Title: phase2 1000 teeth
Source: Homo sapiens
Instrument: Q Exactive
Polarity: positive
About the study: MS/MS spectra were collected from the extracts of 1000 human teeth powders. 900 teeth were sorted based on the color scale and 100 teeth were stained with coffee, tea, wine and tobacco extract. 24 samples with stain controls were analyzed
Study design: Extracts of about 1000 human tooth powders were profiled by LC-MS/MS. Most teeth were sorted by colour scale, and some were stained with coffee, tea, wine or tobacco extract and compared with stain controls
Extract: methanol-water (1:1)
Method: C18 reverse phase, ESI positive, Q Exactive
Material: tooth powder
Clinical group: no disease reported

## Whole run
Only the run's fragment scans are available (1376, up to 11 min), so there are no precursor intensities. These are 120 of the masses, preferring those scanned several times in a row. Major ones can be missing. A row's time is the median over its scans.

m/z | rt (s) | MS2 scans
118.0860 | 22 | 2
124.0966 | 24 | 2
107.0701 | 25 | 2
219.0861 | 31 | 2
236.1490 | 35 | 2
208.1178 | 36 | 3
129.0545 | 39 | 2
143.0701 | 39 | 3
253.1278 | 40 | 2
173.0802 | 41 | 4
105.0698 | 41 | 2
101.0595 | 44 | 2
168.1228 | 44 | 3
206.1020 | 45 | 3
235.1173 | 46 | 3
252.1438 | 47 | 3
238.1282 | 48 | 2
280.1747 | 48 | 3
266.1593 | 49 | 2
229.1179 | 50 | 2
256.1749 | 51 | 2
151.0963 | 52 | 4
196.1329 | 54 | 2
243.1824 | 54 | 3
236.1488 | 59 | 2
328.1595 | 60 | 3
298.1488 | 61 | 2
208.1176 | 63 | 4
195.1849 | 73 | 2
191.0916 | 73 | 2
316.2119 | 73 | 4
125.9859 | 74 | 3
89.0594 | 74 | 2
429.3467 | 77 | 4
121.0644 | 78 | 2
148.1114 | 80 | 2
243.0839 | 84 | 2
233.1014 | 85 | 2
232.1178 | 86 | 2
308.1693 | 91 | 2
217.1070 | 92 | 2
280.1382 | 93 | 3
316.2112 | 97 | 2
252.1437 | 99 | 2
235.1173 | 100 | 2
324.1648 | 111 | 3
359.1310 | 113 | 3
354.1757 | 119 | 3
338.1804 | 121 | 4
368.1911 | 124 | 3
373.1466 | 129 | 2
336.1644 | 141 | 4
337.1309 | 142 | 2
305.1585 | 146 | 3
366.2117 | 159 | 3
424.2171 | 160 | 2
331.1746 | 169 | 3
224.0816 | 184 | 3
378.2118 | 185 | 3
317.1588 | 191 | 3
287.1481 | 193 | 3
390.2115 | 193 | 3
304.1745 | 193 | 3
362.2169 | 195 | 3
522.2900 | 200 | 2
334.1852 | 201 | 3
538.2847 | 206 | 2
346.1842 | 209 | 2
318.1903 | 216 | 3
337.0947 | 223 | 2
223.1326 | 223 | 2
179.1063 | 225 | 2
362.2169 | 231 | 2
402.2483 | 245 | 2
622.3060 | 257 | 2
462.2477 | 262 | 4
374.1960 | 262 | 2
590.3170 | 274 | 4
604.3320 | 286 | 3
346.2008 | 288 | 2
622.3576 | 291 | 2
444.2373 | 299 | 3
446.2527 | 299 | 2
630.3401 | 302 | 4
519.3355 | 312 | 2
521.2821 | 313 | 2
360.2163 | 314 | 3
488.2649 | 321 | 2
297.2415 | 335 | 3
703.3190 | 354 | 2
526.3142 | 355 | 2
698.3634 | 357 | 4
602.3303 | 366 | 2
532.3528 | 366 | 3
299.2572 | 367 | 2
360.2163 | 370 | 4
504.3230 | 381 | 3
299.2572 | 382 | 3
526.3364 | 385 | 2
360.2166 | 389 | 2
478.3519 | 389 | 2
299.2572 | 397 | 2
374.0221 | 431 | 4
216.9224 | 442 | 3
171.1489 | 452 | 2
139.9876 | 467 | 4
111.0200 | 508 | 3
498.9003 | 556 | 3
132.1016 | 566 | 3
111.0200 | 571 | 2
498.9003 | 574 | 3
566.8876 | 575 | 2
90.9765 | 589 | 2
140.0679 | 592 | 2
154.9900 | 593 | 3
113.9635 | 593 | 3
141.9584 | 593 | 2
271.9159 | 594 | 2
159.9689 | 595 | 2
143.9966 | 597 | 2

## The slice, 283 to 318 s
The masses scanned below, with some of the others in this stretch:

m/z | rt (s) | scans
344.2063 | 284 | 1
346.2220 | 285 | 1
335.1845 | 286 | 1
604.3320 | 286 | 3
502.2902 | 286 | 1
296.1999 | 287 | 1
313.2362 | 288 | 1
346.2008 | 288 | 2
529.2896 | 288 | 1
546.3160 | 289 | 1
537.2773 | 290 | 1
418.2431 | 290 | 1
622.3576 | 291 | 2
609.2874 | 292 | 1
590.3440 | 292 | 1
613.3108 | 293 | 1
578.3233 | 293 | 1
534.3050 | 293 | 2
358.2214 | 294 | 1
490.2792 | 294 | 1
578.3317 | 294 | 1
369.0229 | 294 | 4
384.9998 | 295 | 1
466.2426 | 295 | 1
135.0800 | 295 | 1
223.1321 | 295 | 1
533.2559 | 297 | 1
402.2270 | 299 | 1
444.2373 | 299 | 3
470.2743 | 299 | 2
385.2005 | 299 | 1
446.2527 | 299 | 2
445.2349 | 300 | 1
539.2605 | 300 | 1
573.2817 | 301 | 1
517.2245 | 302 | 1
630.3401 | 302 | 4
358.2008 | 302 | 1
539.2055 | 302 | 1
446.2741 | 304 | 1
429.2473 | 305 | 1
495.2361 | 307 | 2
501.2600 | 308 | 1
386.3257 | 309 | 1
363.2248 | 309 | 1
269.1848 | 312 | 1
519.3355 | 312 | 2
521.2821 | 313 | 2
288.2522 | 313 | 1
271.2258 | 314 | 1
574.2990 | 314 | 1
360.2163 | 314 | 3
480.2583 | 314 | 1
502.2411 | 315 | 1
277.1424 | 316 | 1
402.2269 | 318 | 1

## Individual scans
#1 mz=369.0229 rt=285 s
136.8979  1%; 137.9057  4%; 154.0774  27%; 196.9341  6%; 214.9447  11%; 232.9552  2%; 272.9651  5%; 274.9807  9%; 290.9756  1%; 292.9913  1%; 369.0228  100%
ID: Likely inorganic or metal-containing ion. Confidence 0.80.

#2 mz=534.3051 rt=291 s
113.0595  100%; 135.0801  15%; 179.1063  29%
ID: Ion C29H44NO8+, likely [M+NH4]+ of C29H40O8; structure open. Confidence 0.83. Class: Benzene and substituted derivatives.
Possible structures for C29H40O8 [M+NH4]+ (probability): C=C(C)C(=O)OCCOCCOCCOCCOc1ccc(C(C)(C)c2ccc(OCCO)cc2)cc1 (in silico) (0.14) | not listed (0.86)
Annotated peaks: 113.0595 C6H9O2+ | 135.0801 C9H11O+ | 179.1063 C11H15O2+

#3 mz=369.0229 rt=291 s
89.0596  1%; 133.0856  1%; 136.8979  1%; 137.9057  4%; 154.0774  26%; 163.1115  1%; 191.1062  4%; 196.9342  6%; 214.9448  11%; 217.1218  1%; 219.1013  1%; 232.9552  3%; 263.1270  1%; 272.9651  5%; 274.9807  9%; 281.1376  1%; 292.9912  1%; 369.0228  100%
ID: Likely inorganic or metal-containing ion. Confidence 0.80.

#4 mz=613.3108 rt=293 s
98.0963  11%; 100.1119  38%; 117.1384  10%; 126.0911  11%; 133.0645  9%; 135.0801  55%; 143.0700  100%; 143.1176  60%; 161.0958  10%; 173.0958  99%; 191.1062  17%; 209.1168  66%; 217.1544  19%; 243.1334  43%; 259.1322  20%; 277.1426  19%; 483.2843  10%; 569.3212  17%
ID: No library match. Formula candidates: C33H45N2O9+, score 0.56. The first would be C33H44N2O9 as [M+H]+. Assuming C33H45N2O9+: assigned ions: 569.3212 C32H45N2O7+, 483.2843 C28H39N2O5+, 277.1426 C16H21O4+, 259.1322 C16H19O3+, 243.1334 C11H19N2O4+, 217.1544 C10H21N2O3+, 209.1168 C12H17O3+, 191.1062 C12H15O2+, 173.0958 C12H13O+, 161.0958 C11H13O+, 143.1176 C7H15N2O+, 143.0700 C7H11O3+, 135.0801 C9H11O+, 133.0645 C9H9O+, 126.0911 C7H12NO+, 117.1384 C6H17N2+, 100.1119 C6H14N+, 98.0963 C6H12N+. Precursor loses CO2 to 569.3212.

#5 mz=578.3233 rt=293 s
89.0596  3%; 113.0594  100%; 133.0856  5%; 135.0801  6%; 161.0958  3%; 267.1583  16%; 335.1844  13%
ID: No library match. Formula candidates: C31H49NO7P+, score 0.74. The first would be C31H48NO7P as [M+H]+. Assuming C31H49NO7P+: peaks explained: 267.1583 C15H23O4+, 135.0801 C9H11O+, 113.0594 C6H9O2+.

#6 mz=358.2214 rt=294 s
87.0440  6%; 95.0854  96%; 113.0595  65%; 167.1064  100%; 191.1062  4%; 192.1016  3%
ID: Ion formula C18H32NO6+; adduct and structure open. Confidence 0.99. Class: Carboxylic acids and derivatives.
Annotated peaks: 87.0440 C4H7O2+ | 95.0854 C7H11+ | 113.0595 C6H9O2+ | 167.1064 C10H15O2+

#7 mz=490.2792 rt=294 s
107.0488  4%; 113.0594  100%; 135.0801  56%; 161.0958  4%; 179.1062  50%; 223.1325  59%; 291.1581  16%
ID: Ion C27H40NO7+, likely [M+NH4]+ of C27H36O7; structure open. Confidence 0.96. Class: Benzene and substituted derivatives.
Annotated peaks: 113.0594 C6H9O2+ | 135.0801 C9H11O+ | 179.1062 C11H15O2+ | 223.1325 C13H19O3+ | 291.1581 C17H23O4+

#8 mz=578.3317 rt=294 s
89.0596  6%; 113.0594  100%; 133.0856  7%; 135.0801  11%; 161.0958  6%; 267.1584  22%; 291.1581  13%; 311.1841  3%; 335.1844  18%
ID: Ion C31H48NO9+, likely [M+NH4]+ of C31H44O9; structure open. Confidence 0.94. Class: Benzene and substituted derivatives.
Possible structures for C31H44O9 [M+NH4]+ (probability): C=C(C)C(=O)OCCOCCOc1ccc(C(C)(C)c2ccc(OCCOCCOCCOCCO)cc2)cc1 (in silico) (0.19) | not listed (0.81)
Annotated peaks: 113.0594 C6H9O2+ | 135.0801 C9H11O+ | 161.0958 C11H13O+ | 267.1584 C15H23O4+ | 291.1581 C17H23O4+ | 335.1844 C19H27O5+

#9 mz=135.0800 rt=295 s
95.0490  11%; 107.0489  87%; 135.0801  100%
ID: Ion formula C9H11O+; adduct and structure open. Confidence 1.00. Class: Phenol ethers.
Annotated peaks: 95.0490 C6H7O+ (C3H4 lost) | 107.0489 C7H7O+ (C2H4 lost) | 135.0801 precursor

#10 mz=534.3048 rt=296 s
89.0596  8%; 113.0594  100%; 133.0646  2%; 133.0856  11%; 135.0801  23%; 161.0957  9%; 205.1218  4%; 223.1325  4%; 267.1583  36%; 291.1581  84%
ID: Ion C29H44NO8+, likely [M+NH4]+ of C29H40O8; structure open. Confidence 0.96. Class: Benzene and substituted derivatives.
Possible structures for C29H40O8 [M+NH4]+ (probability): C=C(C)C(=O)OCCOCCOc1ccc(C(C)(C)c2ccc(OCCOCCOCCO)cc2)cc1 (in silico) (0.21) | not listed (0.79)
Annotated peaks: 113.0594 C6H9O2+ | 135.0801 C9H11O+ | 161.0957 C11H13O+ | 223.1325 C13H19O3+ | 267.1583 C15H23O4+ | 291.1581 C17H23O4+

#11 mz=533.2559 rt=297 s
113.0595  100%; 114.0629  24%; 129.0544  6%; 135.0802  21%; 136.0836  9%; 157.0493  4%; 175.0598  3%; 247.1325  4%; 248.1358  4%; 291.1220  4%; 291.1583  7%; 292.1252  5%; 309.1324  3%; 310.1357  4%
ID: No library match. No formula scored well. Fragments with one fitting formula: 135.0802 C9H11O+, 129.0544 C6H9O3+, 113.0595 C6H9O2+.

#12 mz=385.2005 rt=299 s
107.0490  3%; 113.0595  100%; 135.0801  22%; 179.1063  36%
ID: Ion C23H29O5+, likely [M+H]+ of C23H28O5; structure open. Confidence 0.99. Class: Benzene and substituted derivatives.
Possible structures for C23H28O5 [M+H]+ (probability): C=C(C)C(=O)OCCOc1ccc(C(C)(C)c2ccc(OCCO)cc2)cc1 (in silico) (0.19) | not listed (0.81)
Annotated peaks: 113.0595 C6H9O2+ | 135.0801 C9H11O+ | 179.1063 C11H15O2+

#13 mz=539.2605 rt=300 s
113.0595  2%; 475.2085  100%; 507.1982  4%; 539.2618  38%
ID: Best ion formula, uncertain: C29H40NaO8+. Confidence 0.61.

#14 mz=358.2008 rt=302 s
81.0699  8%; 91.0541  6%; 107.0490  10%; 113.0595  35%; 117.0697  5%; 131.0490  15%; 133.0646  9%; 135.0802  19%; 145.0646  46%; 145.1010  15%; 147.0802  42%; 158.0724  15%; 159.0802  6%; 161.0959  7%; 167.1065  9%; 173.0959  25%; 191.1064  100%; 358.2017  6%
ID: Ion C21H28NO4+, likely [M+NH4]+ of C21H24O4; structure open. Confidence 0.94.
Annotated peaks: 81.0699 C6H9+ | 91.0541 C7H7+ | 107.0490 C7H7O+ | 113.0595 C6H9O2+ | 117.0697 C9H9+ | 131.0490 C9H7O+ | 133.0646 C9H9O+ | 135.0802 C9H11O+ | 145.0646 C10H9O+ | 145.1010 C11H13+ | 147.0802 C10H11O+ | 158.0724 C11H10O+• | 159.0802 C11H11O+ | 161.0959 C11H13O+ | 167.1065 C10H15O2+ | 173.0959 C12H13O+ | 191.1064 C12H15O2+ | 358.2017 precursor

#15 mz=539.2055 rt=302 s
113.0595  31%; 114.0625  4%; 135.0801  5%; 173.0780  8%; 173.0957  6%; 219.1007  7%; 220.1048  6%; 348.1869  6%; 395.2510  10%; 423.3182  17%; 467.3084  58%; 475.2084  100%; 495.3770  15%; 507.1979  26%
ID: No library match. No formula scored well. Fragments with one fitting formula: 135.0801 C9H11O+, 113.0595 C6H9O2+.

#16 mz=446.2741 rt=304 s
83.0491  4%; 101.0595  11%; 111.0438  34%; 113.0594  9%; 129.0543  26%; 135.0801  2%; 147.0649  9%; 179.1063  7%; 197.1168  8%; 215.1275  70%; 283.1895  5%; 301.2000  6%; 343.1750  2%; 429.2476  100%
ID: Ion formula C22H40NO8+; adduct and structure open. Confidence 1.00.
Annotated peaks: 83.0491 C5H7O+ | 101.0595 C5H9O2+ | 111.0438 C6H7O2+ | 113.0594 C6H9O2+ | 129.0543 C6H9O3+ | 147.0649 C6H11O4+ | 179.1063 C11H15O2+ | 197.1168 C11H17O3+ | 215.1275 C11H19O4+ | 283.1895 C16H27O4+ | 301.2000 C16H29O5+ | 429.2476 C22H37O8+ (NH3 lost)

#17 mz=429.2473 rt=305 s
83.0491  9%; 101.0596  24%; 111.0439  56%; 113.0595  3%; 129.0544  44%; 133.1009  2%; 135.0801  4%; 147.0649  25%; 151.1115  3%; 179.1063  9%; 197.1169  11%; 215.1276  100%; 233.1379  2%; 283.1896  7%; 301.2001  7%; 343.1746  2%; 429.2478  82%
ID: Ion formula C22H37O8+; adduct and structure open. Confidence 0.99.
Annotated peaks: 83.0491 C5H7O+ | 101.0596 C5H9O2+ | 111.0439 C6H7O2+ | 129.0544 C6H9O3+ | 147.0649 C6H11O4+ | 179.1063 C11H15O2+ | 197.1169 C11H17O3+ | 215.1276 C11H19O4+ | 283.1896 C16H27O4+ | 301.2001 C16H29O5+ | 429.2478 precursor

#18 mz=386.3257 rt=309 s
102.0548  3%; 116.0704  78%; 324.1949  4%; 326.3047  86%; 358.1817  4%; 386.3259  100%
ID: Ion formula C22H44NO4+; adduct and structure open. Confidence 1.00.
Annotated peaks: 116.0704 C5H10NO2+ | 326.3047 C20H40NO2+ (C2H4O2 lost) | 386.3259 precursor

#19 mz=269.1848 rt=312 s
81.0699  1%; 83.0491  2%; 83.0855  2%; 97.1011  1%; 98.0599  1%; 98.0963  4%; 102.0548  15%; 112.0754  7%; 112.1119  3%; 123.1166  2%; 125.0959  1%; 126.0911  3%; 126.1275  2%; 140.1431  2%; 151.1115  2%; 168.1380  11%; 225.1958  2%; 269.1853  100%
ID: Ion C14H25N2O3+, likely [M+H]+ of C14H24N2O3; structure open. Confidence 0.79.
Annotated peaks: 81.0699 C6H9+ | 83.0491 C5H7O+ | 83.0855 C6H11+ | 97.1011 C7H13+ | 98.0599 C5H8NO+ | 98.0963 C6H12N+ | 102.0548 C4H8NO2+ | 112.0754 C6H10NO+ | 112.1119 C7H14N+ | 123.1166 C9H15+ | 125.0959 C8H13O+ | 126.0911 C7H12NO+ | 126.1275 C8H16N+ | 140.1431 C9H18N+ | 151.1115 C10H15O+ | 168.1380 C10H18NO+ | 225.1958 C13H25N2O+ (CO2 lost) | 269.1853 precursor

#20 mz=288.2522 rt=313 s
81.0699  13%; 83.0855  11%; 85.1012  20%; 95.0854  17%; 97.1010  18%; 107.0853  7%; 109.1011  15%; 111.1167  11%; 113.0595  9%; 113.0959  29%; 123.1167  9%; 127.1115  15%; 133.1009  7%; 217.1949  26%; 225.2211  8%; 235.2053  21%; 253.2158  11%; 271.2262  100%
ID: Ion formula C16H34NO3+; adduct and structure open. Confidence 0.99. Class: Fatty Acyls.
Annotated peaks: 81.0699 C6H9+ | 83.0855 C6H11+ | 85.1012 C6H13+ | 95.0854 C7H11+ | 97.1010 C7H13+ | 107.0853 C8H11+ | 109.1011 C8H13+ | 111.1167 C8H15+ | 113.0595 C6H9O2+ | 113.0959 C7H13O+ | 123.1167 C9H15+ | 127.1115 C8H15O+ | 133.1009 C10H13+ | 217.1949 C16H25+ | 225.2211 C15H29O+ (CH5NO2 lost) | 235.2053 C16H27O+ (2 H2O + NH3 lost) | 253.2158 C16H29O2+ (H2O + NH3 lost) | 271.2262 C16H31O3+ (NH3 lost)

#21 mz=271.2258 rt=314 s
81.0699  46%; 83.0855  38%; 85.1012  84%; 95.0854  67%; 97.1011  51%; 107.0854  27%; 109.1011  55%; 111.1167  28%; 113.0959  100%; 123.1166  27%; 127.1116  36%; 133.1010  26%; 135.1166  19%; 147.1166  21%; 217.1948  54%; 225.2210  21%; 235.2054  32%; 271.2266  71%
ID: Ion formula C16H31O3+; adduct and structure open. Confidence 1.00. Class: Fatty Acyls.
Annotated peaks: 81.0699 C6H9+ | 83.0855 C6H11+ | 85.1012 C6H13+ | 95.0854 C7H11+ | 97.1011 C7H13+ | 107.0854 C8H11+ | 109.1011 C8H13+ | 111.1167 C8H15+ | 113.0959 C7H13O+ | 123.1166 C9H15+ | 127.1116 C8H15O+ | 133.1010 C10H13+ | 135.1166 C10H15+ | 147.1166 C11H15+ | 217.1948 C16H25+ (3 H2O lost) | 225.2210 C15H29O+ (CH2O2 lost) | 235.2054 C16H27O+ (2 H2O lost) | 271.2266 precursor

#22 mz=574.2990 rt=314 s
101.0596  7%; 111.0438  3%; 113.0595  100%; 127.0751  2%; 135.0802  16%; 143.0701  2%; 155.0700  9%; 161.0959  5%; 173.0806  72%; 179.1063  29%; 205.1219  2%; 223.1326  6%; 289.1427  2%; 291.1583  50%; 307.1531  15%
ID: [M+NH4]+ of C31H40O9; a weak lead is C=C(C)C(=O)OCCOCCOc1ccc(C(C)(C)c2ccc(OCCOOCCOC(=O)C(=C)C)cc2)cc1 or something close to it. Confidence 0.51. Class: Benzene and substituted derivatives.
Annotated peaks: 101.0596 C5H9O2+ | 113.0595 C6H9O2+ | 135.0802 C9H11O+ | 155.0700 C8H11O3+ | 161.0959 C11H13O+ | 173.0806 C8H13O4+ | 179.1063 C11H15O2+ | 223.1326 C13H19O3+ | 291.1583 C17H23O4+ | 307.1531 C17H23O5+

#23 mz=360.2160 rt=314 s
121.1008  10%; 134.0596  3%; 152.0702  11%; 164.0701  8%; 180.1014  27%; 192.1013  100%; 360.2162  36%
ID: Ion formula C21H30NO4+; adduct and structure open. Confidence 1.00.
Annotated peaks: 121.1008 C9H13+ | 152.0702 C8H10NO2+ | 164.0701 C9H10NO2+ | 180.1014 C10H14NO2+ | 192.1013 C11H14NO2+ | 360.2162 precursor

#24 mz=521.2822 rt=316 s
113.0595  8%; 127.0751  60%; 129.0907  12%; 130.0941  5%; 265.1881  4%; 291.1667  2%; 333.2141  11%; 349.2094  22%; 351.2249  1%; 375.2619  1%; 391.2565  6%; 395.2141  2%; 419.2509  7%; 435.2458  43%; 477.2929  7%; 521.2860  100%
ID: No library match. Formula candidates: C25H42N2NaO8+, score 0.17. Precursor loses CO2 to 477.2929. Fragments with one fitting formula: 129.0907 C7H13O2+, 127.0751 C7H11O2+, 113.0595 C6H9O2+.

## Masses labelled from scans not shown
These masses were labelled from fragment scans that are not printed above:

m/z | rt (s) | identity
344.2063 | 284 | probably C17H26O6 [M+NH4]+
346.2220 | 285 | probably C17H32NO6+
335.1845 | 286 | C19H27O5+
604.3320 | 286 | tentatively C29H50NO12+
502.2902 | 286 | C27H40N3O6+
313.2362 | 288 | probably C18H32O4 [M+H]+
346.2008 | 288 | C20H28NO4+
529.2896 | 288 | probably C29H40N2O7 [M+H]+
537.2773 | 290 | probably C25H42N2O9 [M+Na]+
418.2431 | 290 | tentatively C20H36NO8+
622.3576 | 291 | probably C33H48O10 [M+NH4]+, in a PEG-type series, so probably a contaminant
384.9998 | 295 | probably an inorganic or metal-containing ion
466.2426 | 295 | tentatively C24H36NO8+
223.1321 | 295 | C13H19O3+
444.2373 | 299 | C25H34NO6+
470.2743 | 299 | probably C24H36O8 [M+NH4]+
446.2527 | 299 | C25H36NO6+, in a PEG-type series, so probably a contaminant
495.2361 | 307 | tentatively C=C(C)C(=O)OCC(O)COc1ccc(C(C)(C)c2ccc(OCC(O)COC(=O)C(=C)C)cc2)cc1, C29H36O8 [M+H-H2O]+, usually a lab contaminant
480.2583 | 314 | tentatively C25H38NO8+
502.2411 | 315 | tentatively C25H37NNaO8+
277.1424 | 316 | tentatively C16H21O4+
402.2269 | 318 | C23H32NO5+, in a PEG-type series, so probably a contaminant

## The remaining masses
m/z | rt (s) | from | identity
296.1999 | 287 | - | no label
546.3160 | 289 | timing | probably [M+NH4]+ of the molecule that gives 529.2896 (C29H40N2O7)
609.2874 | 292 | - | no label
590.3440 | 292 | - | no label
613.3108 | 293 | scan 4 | no label
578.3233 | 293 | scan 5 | no label
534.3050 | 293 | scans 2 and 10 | probably C29H40O8 [M+NH4]+, in a PEG-type series, so probably a contaminant
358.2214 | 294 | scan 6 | C18H32NO6+
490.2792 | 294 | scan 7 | probably C27H36O7 [M+NH4]+, in a PEG-type series, so probably a contaminant
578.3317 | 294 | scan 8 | probably C31H44O9 [M+NH4]+, in a PEG-type series, so probably a contaminant
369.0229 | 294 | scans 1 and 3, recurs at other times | probably an inorganic or metal-containing ion (perhaps background, or a peak's tail)
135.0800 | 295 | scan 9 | C9H11O+
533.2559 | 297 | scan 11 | no label
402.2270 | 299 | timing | probably [M+NH4]+ of the molecule that gives 385.2005 (C23H28O5)
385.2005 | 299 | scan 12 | probably C23H28O5 [M+H]+
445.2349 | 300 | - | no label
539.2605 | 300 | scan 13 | tentatively C29H40NaO8+
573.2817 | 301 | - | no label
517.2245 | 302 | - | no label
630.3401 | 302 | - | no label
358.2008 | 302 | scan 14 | probably C21H24O4 [M+NH4]+, in a PEG-type series, so probably a contaminant
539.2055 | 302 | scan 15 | no label
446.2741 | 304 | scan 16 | C22H40NO8+
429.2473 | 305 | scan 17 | C22H37O8+
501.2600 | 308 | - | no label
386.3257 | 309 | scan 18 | C22H44NO4+
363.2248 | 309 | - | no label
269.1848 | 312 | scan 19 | probably C14H24N2O3 [M+H]+
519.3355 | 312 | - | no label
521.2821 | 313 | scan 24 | no label
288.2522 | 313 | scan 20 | C16H34NO3+
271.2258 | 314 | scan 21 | C16H31O3+
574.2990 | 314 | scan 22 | tentatively C=C(C)C(=O)OCCOCCOc1ccc(C(C)(C)c2ccc(OCCOOCCOC(=O)C(=C)C)cc2)cc1 or an isomer, C31H40O9 [M+NH4]+
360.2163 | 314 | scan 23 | C21H30NO4+

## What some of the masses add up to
- At 288 s, 2 masses probably come from one molecule, C29H40N2O7: 529.2896 [M+H]+ and 546.3160 [M+NH4]+.
- At 299 s, 2 masses probably come from one molecule, C23H28O5: 385.2005 [M+H]+ and 402.2270 [M+NH4]+.